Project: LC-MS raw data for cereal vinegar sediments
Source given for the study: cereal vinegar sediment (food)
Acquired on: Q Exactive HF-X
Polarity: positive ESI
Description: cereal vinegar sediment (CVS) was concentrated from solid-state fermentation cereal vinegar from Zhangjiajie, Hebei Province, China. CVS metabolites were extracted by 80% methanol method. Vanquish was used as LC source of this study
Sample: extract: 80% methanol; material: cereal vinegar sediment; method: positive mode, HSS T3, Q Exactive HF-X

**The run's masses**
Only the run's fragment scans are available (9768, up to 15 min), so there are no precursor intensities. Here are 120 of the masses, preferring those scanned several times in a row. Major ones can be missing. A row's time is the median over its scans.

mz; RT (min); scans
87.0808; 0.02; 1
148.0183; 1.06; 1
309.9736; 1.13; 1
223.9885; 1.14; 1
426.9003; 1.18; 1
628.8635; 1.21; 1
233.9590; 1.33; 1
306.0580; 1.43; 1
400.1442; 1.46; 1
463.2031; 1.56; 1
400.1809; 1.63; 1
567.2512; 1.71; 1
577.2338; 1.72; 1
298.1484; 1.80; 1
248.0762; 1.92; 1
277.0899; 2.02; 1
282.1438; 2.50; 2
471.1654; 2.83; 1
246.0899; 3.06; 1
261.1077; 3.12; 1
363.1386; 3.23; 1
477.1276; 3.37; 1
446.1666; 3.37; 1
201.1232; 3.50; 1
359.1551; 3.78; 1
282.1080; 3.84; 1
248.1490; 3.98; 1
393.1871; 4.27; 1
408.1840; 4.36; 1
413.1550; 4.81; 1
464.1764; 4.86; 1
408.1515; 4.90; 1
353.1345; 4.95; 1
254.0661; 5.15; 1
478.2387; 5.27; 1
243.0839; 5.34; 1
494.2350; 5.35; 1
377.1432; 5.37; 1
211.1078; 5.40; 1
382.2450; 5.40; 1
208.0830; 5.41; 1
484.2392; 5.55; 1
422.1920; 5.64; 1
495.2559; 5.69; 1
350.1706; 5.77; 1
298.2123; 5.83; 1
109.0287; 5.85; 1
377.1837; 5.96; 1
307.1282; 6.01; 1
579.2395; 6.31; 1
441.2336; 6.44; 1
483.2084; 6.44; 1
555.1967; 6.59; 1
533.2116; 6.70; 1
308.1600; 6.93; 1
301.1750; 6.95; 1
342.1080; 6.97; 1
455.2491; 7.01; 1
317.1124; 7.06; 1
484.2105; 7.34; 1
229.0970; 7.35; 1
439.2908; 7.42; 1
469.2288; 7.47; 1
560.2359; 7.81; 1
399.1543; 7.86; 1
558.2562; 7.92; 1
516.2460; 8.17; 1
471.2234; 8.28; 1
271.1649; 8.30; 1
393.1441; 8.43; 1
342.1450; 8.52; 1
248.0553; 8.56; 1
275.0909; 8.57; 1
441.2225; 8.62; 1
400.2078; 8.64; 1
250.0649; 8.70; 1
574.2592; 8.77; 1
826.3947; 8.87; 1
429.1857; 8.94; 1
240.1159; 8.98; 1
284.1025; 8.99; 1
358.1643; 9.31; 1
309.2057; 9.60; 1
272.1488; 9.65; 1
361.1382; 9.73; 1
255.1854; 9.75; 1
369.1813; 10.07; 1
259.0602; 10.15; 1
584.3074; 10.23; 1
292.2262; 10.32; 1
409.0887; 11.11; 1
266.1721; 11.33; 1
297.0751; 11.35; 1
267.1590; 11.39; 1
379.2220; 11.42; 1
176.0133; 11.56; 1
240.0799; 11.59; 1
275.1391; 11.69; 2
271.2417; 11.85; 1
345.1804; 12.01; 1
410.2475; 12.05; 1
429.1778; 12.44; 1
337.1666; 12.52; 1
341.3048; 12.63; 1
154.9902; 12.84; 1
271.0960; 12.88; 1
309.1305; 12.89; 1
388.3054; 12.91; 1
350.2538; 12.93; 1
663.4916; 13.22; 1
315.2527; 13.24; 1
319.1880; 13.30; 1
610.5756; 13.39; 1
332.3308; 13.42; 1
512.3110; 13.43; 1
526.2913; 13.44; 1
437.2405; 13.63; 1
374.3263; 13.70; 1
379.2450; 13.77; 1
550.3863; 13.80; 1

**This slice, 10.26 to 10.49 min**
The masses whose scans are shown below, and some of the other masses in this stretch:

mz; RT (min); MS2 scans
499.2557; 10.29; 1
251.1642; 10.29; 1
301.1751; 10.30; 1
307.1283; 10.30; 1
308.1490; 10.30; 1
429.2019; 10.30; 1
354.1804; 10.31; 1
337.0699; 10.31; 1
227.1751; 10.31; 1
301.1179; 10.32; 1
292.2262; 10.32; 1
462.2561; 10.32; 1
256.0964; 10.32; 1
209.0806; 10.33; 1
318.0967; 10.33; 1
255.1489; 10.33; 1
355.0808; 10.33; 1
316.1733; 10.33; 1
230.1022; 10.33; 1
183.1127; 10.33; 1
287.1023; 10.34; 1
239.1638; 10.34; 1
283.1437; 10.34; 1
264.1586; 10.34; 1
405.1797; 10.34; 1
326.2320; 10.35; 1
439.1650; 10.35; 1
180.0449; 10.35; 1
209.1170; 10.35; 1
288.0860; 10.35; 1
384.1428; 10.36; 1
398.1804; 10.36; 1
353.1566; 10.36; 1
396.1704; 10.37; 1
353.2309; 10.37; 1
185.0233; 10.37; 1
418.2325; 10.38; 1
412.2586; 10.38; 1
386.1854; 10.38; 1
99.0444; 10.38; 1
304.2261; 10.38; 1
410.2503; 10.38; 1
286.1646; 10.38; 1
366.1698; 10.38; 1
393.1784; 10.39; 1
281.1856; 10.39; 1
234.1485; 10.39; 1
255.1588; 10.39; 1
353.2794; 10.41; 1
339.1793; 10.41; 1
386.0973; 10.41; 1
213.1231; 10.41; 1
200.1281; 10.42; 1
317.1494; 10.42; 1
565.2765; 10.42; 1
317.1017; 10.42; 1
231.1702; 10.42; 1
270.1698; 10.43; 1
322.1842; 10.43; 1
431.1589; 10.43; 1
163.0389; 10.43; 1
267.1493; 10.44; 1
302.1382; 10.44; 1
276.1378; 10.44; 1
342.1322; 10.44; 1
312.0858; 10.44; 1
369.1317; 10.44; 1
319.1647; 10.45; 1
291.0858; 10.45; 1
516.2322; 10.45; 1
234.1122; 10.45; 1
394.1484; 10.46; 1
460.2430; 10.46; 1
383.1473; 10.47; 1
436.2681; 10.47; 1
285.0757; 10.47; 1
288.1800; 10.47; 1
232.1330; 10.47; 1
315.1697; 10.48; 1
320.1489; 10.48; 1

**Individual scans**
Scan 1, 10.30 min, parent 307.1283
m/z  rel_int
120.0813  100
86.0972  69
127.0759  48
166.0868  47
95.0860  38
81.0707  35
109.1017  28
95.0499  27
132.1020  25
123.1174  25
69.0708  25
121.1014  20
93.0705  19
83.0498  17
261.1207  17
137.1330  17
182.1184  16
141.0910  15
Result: Best ion formula, uncertain: C15H19N2O5+. Another ion of the same compound would help confirm this. Estimated probability 0.67.
Assigned peaks: 69.0708: C5H9+; 81.0707: C6H9+; 83.0498: C5H7O+; 86.0972: C5H12N+; 93.0705: C7H9+; 95.0499: C6H7O+; 95.0860: C7H11+; 109.1017: C8H13+; 120.0813: C8H10N+; 121.1014: C9H13+; 123.1174: C9H15+; 127.0759: C7H11O2+; 132.1020: C6H14NO2+; 141.0910: C8H13O2+; 166.0868: C9H12NO2+; 182.1184: C10H16NO2+

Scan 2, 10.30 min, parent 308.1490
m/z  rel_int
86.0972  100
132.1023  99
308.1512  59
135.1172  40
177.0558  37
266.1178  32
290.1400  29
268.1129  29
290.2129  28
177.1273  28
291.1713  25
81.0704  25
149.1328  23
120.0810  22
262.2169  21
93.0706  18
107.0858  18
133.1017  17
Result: C16H22NO5+; most likely C16H21NO5 as [M+H]+. No structure assigned. Estimated probability 0.90. Class: Carboxylic acids and derivatives.
Assigned peaks: 81.0704: C6H9+; 86.0972: C5H12N+; 93.0706: C7H9+; 107.0858: C8H11+; 120.0810: C8H10N+; 132.1023: C6H14NO2+; 133.1017: C10H13+; 135.1172: C10H15+; 149.1328: C11H17+; 177.0558: C10H9O3+; 177.1273: C12H17O+; 290.1400: C16H20NO4+; 308.1512: C16H22NO5+ (precursor)

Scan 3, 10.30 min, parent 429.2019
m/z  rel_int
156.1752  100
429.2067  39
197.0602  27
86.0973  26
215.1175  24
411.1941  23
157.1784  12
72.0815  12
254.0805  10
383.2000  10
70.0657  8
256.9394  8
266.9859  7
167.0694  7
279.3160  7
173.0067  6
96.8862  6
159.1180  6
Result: Mass differences fit H2O to 411.1941. Low-mass fragments fit 159.1180 C12H15+, 156.1752 C10H22N+, 86.0973 C5H12N+, 72.0815 C4H10N+, 70.0657 C4H8N+. Possible markers: 86.0973 (leucine or isoleucine immonium).

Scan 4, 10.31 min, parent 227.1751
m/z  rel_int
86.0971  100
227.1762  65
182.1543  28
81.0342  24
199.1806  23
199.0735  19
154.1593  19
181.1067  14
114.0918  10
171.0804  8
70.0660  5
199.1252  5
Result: C12H23N2O2+; most likely C12H22N2O2 as [M+H]+. No structure assigned. Estimated probability 0.93. Class: Carboxylic acids and derivatives.
Ranked candidates: 0.34 Cyclo(L-leucyl-leucyl), CC(C)CC1NC(=O)C(CC(C)C)NC1=O as [M+H]+; 0.05 Leucylleucine, CC(C)CC(N)C(=O)NC(CC(C)C)C(=O)O as [M+H-H2O]+; 0.05 Cyclo-(Leu-Ile), CCC(C)C1N=C(O)C(CC(C)C)N=C1O as [M+H]+; 0.56 other
Assigned peaks: 70.0660: C4H8N+; 81.0342: C5H5O+; 86.0971: C5H12N+; 114.0918: C6H12NO+; 154.1593: C10H20N+; 182.1543: C11H20NO+; 199.1806: C11H23N2O+; 227.1762: C12H23N2O2+ (precursor)

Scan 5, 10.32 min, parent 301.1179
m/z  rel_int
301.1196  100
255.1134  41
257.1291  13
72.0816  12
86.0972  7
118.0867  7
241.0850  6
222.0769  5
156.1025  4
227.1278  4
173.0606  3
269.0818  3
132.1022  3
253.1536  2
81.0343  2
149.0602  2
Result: Ion formula C16H17N2O4+; adduct and structure open. Estimated probability 0.99.
Assigned peaks: 72.0816: C4H10N+; 81.0343: C5H5O+; 149.0602: C9H9O2+; 173.0606: C11H9O2+; 222.0769: C11H12NO4+; 255.1134: C15H15N2O2+; 257.1291: C15H17N2O2+; 301.1196: C16H17N2O4+ (precursor)

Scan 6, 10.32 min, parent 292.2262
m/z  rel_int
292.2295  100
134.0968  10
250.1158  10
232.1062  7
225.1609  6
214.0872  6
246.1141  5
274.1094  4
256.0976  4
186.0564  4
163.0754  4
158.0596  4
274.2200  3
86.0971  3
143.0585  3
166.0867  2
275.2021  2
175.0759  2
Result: Mass differences fit NH3 to 275.2021. Low-mass fragments fit 134.0968 C9H12N+, 86.0971 C5H12N+. Possible markers: 86.0971 (leucine or isoleucine immonium).

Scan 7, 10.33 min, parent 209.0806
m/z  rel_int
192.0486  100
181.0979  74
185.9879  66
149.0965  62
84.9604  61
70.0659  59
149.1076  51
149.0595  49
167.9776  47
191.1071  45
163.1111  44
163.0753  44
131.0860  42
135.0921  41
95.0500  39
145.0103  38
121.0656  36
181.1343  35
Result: Mass differences fit CH2O2 to 163.0753, C2H4O2 to 149.0595. Low-mass fragments fit 149.0965 C10H13O+, 135.0921 C8H11N2+, 131.0860 C10H11+, 121.0656 C8H9O+, 95.0500 C6H7O+, 70.0659 C4H8N+. Possible markers: 70.0659 (proline immonium).

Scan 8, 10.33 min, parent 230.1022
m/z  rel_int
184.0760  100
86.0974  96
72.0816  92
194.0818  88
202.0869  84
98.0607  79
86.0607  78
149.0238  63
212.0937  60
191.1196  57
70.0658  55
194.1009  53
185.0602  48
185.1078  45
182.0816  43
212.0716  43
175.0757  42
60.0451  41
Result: Mass differences fit H2O to 212.0937, 2 H2O to 194.0818, C5H8O4 to 98.0607. Low-mass fragments fit 98.0607 C5H8NO+, 86.0607 C4H8NO+, 70.0658 C4H8N+, 60.0451 C2H6NO+. Possible markers: 70.0658 (proline immonium).

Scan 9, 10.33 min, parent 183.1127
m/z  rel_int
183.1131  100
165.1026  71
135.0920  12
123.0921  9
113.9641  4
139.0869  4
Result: Ion formula C9H15N2O2+; adduct and structure open. Estimated probability 0.99.
Assigned peaks: 123.0921: C7H11N2+; 135.0920: C8H11N2+; 139.0869: C7H11N2O+; 165.1026: C9H13N2O+; 183.1131: C9H15N2O2+ (precursor)

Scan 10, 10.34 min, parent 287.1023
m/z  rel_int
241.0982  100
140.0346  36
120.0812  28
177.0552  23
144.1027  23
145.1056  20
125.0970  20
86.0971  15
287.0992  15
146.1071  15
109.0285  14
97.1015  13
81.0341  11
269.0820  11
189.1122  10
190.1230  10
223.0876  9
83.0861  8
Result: Formula C15H14N2O4 ([M+H]+), rings plus double bonds: 10. No structure assigned.
Assigned peaks: 81.0341: C5H5O+; 109.0285: C6H5O2+; 120.0812: C8H10N+; 140.0346: C6H6NO3+; 177.0552: C10H9O3+; 223.0876: C14H11N2O+; 241.0982: C14H13N2O2+

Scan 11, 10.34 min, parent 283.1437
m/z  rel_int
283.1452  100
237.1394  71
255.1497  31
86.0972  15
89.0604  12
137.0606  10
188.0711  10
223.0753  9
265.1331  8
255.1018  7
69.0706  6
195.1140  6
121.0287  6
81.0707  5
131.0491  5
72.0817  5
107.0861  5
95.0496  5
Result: Ion formula C17H19N2O2+; adduct and structure open. Estimated probability 0.99.
Assigned peaks: 69.0706: C5H9+; 72.0817: C4H10N+; 81.0707: C6H9+; 86.0972: C5H12N+; 95.0496: C6H7O+; 107.0861: C8H11+; 121.0287: C7H5O2+; 131.0491: C9H7O+; 137.0606: C8H9O2+; 188.0711: C11H10NO2+; 195.1140: C10H15N2O2+; 237.1394: C16H17N2+; 255.1497: C16H19N2O+; 283.1452: C17H19N2O2+ (precursor)

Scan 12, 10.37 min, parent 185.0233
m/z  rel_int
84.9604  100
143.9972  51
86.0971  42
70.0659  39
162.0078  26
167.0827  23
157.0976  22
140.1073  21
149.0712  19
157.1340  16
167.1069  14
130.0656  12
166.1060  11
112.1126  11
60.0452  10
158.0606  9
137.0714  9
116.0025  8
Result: Unassigned.

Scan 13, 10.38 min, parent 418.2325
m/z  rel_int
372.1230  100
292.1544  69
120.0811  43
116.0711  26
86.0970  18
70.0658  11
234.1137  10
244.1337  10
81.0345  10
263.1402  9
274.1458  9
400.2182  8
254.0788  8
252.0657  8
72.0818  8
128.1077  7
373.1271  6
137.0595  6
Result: Low-mass fragments fit 128.1077 C7H14NO+, 120.0811 C8H10N+, 116.0711 C5H10NO2+, 86.0970 C5H12N+, 70.0658 C4H8N+. Possible markers: 120.0811 (phenylalanine immonium), 86.0970 (leucine or isoleucine immonium).

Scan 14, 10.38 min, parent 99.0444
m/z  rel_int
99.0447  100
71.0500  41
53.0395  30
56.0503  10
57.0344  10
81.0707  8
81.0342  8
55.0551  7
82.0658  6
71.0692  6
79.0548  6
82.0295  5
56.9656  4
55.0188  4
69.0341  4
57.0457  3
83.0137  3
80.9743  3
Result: C5H7O2+; most likely C5H6O2 as [M+H]+. No structure assigned. Estimated probability 0.75.
Ranked candidates for C5H6O2 [M+H]+: 0.04 3,3-dimethylcyclopropane-1,2-dione, CC1(C)C(=O)C1=O; 0.04 1-(3-methyloxiren-2-yl)ethanone, CC(=O)C1=C(C)O1; 0.04 CC1C=CC(=O)O1; 0.88 other
Assigned peaks: 53.0395: C4H5+; 55.0188: C3H3O+; 55.0551: C4H7+; 57.0344: C3H5O+; 69.0341: C4H5O+; 71.0500: C4H7O+; 81.0342: C5H5O+; 83.0137: C4H3O2+; 99.0447: C5H7O2+ (precursor)

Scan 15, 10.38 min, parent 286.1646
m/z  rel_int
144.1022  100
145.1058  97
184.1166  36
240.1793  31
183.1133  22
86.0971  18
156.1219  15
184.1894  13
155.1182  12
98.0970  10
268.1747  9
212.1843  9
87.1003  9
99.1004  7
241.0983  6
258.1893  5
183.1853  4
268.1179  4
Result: Low-mass fragments fit 155.1182 C8H15N2O+, 144.1022 C7H14NO2+, 98.0970 C6H12N+, 86.0971 C5H12N+. Possible markers: 86.0971 (leucine or isoleucine immonium).

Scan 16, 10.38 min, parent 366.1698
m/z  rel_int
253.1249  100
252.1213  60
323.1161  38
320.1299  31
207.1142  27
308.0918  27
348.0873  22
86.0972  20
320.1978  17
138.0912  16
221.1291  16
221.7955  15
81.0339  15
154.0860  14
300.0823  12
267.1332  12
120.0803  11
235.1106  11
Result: Mass differences fit C2H6O to 320.1299. Low-mass fragments fit 86.0972 C5H12N+, 81.0339 C5H5O+. Possible markers: 86.0972 (leucine or isoleucine immonium).

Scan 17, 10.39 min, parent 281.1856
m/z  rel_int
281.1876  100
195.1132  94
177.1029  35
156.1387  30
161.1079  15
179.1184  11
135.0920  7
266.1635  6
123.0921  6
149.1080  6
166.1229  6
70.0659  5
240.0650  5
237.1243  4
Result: Ion formula C15H25N2O3+; adduct and structure open. Estimated probability 0.96.
Assigned peaks: 70.0659: C4H8N+; 123.0921: C7H11N2+; 135.0920: C8H11N2+; 149.1080: C9H13N2+; 156.1387: C9H18NO+; 161.1079: C10H13N2+; 166.1229: C10H16NO+; 177.1029: C10H13N2O+; 179.1184: C10H15N2O+; 195.1132: C10H15N2O2+; 237.1243: C12H17N2O3+; 281.1876: C15H25N2O3+ (precursor)

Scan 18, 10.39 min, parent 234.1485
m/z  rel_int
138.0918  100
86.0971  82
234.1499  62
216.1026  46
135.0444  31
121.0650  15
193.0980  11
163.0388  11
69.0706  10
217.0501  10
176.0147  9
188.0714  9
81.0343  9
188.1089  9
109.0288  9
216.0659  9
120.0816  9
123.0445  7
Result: Ion formula C14H20NO2+; adduct and structure open. Estimated probability 0.99.
Assigned peaks: 69.0706: C5H9+; 81.0343: C5H5O+; 86.0971: C5H12N+; 109.0288: C6H5O2+; 120.0816: C8H10N+; 121.0650: C8H9O+; 123.0445: C7H7O2+; 135.0444: C8H7O2+; 138.0918: C8H12NO+; 234.1499: C14H20NO2+ (precursor)

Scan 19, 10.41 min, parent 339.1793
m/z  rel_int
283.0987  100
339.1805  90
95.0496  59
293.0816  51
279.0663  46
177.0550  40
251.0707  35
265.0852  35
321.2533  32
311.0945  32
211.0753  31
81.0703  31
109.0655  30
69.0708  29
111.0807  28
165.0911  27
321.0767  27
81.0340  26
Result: Low-mass fragments fit 111.0807 C7H11O+, 109.0655 C7H9O+, 95.0496 C6H7O+, 81.0703 C6H9+, 81.0340 C5H5O+.

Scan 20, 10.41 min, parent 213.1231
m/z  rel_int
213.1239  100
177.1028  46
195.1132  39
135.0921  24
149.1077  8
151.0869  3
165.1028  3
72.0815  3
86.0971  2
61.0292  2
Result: C10H17N2O3+; most likely C10H16N2O3 as [M+H]+. No structure assigned. Estimated probability 0.99. Class: Diazines.
Ranked candidates for C10H16N2O3 [M+H]+: 0.08 Cc1cnc(C)c(CC(O)C(O)CO)n1 (in silico); 0.07 4-(5,6-dimethylpyrazin-2-yl)butane-1,2,3-triol, Cc1ncc(CC(O)C(O)CO)nc1C; 0.04 Cc1cnc(CC(O)C(O)CO)c(C)n1 (in silico); 0.81 other
Assigned peaks: 61.0292: C2H5O2+; 72.0815: C4H10N+; 86.0971: C5H12N+; 135.0921: C8H11N2+; 149.1077: C9H13N2+; 151.0869: C8H11N2O+; 165.1028: C9H13N2O+; 177.1028: C10H13N2O+; 195.1132: C10H15N2O2+; 213.1239: C10H17N2O3+ (precursor)

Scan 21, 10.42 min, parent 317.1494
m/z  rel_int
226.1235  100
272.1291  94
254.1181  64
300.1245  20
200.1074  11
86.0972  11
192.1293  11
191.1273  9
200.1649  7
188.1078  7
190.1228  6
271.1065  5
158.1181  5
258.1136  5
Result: C17H21N2O4+; most likely C17H20N2O4 as [M+H]+. No structure assigned. Estimated probability 0.83.
Assigned peaks: 86.0972: C5H12N+; 158.1181: C8H16NO2+; 188.1078: C12H14NO+; 190.1228: C12H16NO+; 200.1074: C13H14NO+; 226.1235: C15H16NO+; 254.1181: C16H16NO2+; 258.1136: C15H16NO3+; 272.1291: C16H18NO3+; 300.1245: C17H18NO4+

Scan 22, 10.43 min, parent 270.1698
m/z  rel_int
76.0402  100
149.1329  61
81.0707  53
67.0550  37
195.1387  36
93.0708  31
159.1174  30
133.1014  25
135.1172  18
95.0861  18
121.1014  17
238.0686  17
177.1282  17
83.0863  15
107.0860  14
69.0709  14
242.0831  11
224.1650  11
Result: Ion formula C14H24NO4+; adduct and structure open. Estimated probability 1.00. Class: Carboxylic acids and derivatives.
Assigned peaks: 67.0550: C5H7+; 69.0709: C5H9+; 76.0402: C2H6NO2+; 81.0707: C6H9+; 83.0863: C6H11+; 93.0708: C7H9+; 95.0861: C7H11+; 107.0860: C8H11+; 121.1014: C9H13+; 133.1014: C10H13+; 135.1172: C10H15+; 149.1329: C11H17+; 159.1174: C12H15+; 177.1282: C12H17O+; 195.1387: C12H19O2+; 224.1650: C13H22NO2+

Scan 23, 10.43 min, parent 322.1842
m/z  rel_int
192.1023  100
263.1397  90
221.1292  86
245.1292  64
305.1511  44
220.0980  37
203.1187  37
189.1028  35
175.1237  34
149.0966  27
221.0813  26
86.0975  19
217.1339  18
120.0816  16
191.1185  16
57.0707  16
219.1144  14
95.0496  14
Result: Low-mass fragments fit 149.0966 C10H13O+, 120.0816 C8H10N+, 95.0496 C6H7O+. Possible markers: 120.0816 (phenylalanine immonium).

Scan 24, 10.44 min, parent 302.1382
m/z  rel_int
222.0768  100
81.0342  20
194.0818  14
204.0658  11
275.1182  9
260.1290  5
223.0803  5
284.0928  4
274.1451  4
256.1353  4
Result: Ion formula C17H20NO4+; adduct and structure open. Estimated probability 0.99.
Assigned peaks: 81.0342: C5H5O+; 194.0818: C10H12NO3+; 204.0658: C11H10NO3+; 222.0768: C11H12NO4+; 260.1290: C15H18NO3+; 274.1451: C16H20NO3+

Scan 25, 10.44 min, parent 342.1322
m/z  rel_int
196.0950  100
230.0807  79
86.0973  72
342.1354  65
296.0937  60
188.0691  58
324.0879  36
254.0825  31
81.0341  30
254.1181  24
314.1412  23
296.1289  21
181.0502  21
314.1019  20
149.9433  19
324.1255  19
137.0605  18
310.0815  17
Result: Mass differences fit C2H4 to 314.1019, CH2O2 to 296.1289. Low-mass fragments fit 137.0605 C8H9O2+, 81.0341 C5H5O+.

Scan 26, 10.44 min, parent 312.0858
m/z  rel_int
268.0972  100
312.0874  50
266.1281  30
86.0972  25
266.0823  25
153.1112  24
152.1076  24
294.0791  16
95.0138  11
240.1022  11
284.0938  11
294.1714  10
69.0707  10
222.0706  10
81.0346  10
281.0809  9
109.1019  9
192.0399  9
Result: Mass differences fit CO2 to 268.0972, CH2O2 to 266.0823. Candidate ion formulas, none certain: C17H14NO5+ 0.73. The first would be C17H13NO5 as [M+H]+. If C17H14NO5+: fragment formulas: 284.0938 C16H14NO4+, 268.0972 C16H14NO3+, 266.0823 C16H12NO3+, 240.1022 C15H14NO2+, 95.0138 C5H3O2+, 81.0346 C5H5O+.

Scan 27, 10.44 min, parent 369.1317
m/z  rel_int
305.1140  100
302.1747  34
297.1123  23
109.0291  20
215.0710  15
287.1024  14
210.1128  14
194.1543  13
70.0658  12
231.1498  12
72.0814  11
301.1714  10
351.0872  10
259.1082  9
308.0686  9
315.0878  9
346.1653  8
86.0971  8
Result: Low-mass fragments fit 109.0291 C6H5O2+, 86.0971 C5H12N+, 72.0814 C4H10N+, 70.0658 C4H8N+.

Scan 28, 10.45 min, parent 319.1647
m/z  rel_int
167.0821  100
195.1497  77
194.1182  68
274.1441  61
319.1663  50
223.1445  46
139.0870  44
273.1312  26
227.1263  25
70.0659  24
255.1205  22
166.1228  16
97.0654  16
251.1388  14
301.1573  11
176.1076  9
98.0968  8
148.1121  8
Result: Best ion formula, uncertain: C17H23N2O4+. Estimated probability 0.89.
Assigned peaks: 70.0659: C4H8N+; 97.0654: C6H9O+; 98.0968: C6H12N+; 139.0870: C7H11N2O+; 148.1121: C10H14N+; 166.1228: C10H16NO+; 167.0821: C8H11N2O2+; 176.1076: C11H14NO+; 194.1182: C11H16NO2+; 195.1497: C11H19N2O+; 223.1445: C12H19N2O2+; 274.1441: C16H20NO3+; 319.1663: C17H23N2O4+ (precursor)

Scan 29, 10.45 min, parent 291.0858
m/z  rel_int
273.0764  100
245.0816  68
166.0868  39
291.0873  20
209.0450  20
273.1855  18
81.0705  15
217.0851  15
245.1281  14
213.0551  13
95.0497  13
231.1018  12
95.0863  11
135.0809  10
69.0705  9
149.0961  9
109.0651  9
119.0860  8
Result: C15H15O6+; most likely C15H14O6 as [M+H]+. No structure assigned. Estimated probability 0.92.
Assigned peaks: 69.0705: C5H9+; 81.0705: C6H9+; 95.0497: C6H7O+; 95.0863: C7H11+; 109.0651: C7H9O+; 119.0860: C9H11+; 135.0809: C9H11O+; 209.0450: C10H9O5+; 213.0551: C13H9O3+; 245.0816: C14H13O4+; 273.0764: C15H13O5+; 291.0873: C15H15O6+ (precursor)

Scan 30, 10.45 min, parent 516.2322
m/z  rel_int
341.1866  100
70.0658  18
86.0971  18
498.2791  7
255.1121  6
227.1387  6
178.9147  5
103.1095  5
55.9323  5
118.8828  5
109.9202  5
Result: Low-mass fragments fit 86.0971 C5H12N+, 70.0658 C4H8N+. Possible markers: 86.0971 (leucine or isoleucine immonium), 70.0658 (proline immonium).

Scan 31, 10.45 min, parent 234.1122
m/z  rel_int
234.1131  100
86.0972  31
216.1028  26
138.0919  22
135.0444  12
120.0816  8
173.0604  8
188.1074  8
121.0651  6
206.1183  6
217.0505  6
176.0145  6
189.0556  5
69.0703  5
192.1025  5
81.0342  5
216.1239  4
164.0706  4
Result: Ion formula C13H16NO3+; adduct and structure open. Estimated probability 0.99.
Assigned peaks: 69.0703: C5H9+; 81.0342: C5H5O+; 86.0972: C5H12N+; 120.0816: C8H10N+; 121.0651: C8H9O+; 135.0444: C8H7O2+; 138.0919: C8H12NO+; 164.0706: C9H10NO2+; 173.0604: C11H9O2+; 188.1074: C12H14NO+; 189.0556: C11H9O3+; 192.1025: C11H14NO2+; 206.1183: C12H16NO2+; 216.1028: C13H14NO2+; 234.1131: C13H16NO3+ (precursor)

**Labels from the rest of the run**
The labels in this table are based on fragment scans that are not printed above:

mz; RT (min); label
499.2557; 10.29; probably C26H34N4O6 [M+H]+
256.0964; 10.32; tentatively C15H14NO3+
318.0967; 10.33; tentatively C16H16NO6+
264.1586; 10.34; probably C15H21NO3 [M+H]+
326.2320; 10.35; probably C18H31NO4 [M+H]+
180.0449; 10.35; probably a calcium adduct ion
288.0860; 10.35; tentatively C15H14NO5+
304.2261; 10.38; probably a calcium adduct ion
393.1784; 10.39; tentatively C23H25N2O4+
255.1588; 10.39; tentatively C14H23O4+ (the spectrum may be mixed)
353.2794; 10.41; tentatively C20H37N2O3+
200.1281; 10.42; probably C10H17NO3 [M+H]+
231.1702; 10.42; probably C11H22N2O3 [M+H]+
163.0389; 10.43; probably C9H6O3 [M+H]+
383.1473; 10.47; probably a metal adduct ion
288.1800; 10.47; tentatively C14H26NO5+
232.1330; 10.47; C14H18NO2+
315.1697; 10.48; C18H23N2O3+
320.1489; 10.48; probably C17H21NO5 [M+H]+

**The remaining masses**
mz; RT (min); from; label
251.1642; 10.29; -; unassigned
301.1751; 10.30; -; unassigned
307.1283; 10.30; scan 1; tentatively C15H19N2O5+
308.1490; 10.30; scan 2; probably C16H21NO5 [M+H]+
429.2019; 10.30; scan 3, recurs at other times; unassigned (perhaps background, or a peak's tail)
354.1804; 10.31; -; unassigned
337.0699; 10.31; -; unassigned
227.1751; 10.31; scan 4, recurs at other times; probably C12H22N2O2 [M+H]+ (perhaps background, or a peak's tail)
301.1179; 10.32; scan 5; C16H17N2O4+
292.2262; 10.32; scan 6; unassigned
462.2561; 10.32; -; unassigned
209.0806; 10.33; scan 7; unassigned
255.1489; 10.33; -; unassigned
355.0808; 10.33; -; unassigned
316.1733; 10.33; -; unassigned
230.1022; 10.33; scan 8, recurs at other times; unassigned (perhaps background, or a peak's tail)
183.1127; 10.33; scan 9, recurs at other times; C9H15N2O2+ (perhaps background, or a peak's tail)
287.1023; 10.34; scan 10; probably C15H14N2O4 [M+H]+
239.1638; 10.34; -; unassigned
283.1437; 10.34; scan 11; C17H19N2O2+
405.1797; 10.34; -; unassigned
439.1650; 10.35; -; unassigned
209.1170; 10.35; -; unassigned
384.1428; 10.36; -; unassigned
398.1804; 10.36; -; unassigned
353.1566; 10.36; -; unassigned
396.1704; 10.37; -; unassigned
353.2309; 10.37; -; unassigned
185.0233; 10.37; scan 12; unassigned
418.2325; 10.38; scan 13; unassigned
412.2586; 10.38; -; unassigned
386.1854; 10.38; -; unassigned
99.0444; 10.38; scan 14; probably C5H6O2 [M+H]+
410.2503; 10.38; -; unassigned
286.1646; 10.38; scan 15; unassigned
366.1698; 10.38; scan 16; unassigned
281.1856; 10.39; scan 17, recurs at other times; C15H25N2O3+ (perhaps background, or a peak's tail)
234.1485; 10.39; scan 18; C14H20NO2+
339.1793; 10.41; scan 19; unassigned
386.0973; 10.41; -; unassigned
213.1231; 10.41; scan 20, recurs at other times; probably C10H16N2O3 [M+H]+ (perhaps background, or a peak's tail)
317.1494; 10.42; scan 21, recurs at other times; probably C17H20N2O4 [M+H]+ (perhaps background, or a peak's tail)
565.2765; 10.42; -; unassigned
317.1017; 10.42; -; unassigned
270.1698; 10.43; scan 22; C14H24NO4+
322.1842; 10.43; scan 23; unassigned
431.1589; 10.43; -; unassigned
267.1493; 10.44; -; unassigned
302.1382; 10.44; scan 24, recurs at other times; C17H20NO4+ (perhaps background, or a peak's tail)
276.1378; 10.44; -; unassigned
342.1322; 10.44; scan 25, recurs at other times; unassigned (perhaps background, or a peak's tail)
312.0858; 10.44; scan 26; unassigned
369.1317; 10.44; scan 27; unassigned
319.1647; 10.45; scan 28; tentatively C17H23N2O4+
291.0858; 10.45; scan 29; probably C15H14O6 [M+H]+
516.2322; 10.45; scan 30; unassigned
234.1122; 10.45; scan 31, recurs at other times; C13H16NO3+ (perhaps background, or a peak's tail)
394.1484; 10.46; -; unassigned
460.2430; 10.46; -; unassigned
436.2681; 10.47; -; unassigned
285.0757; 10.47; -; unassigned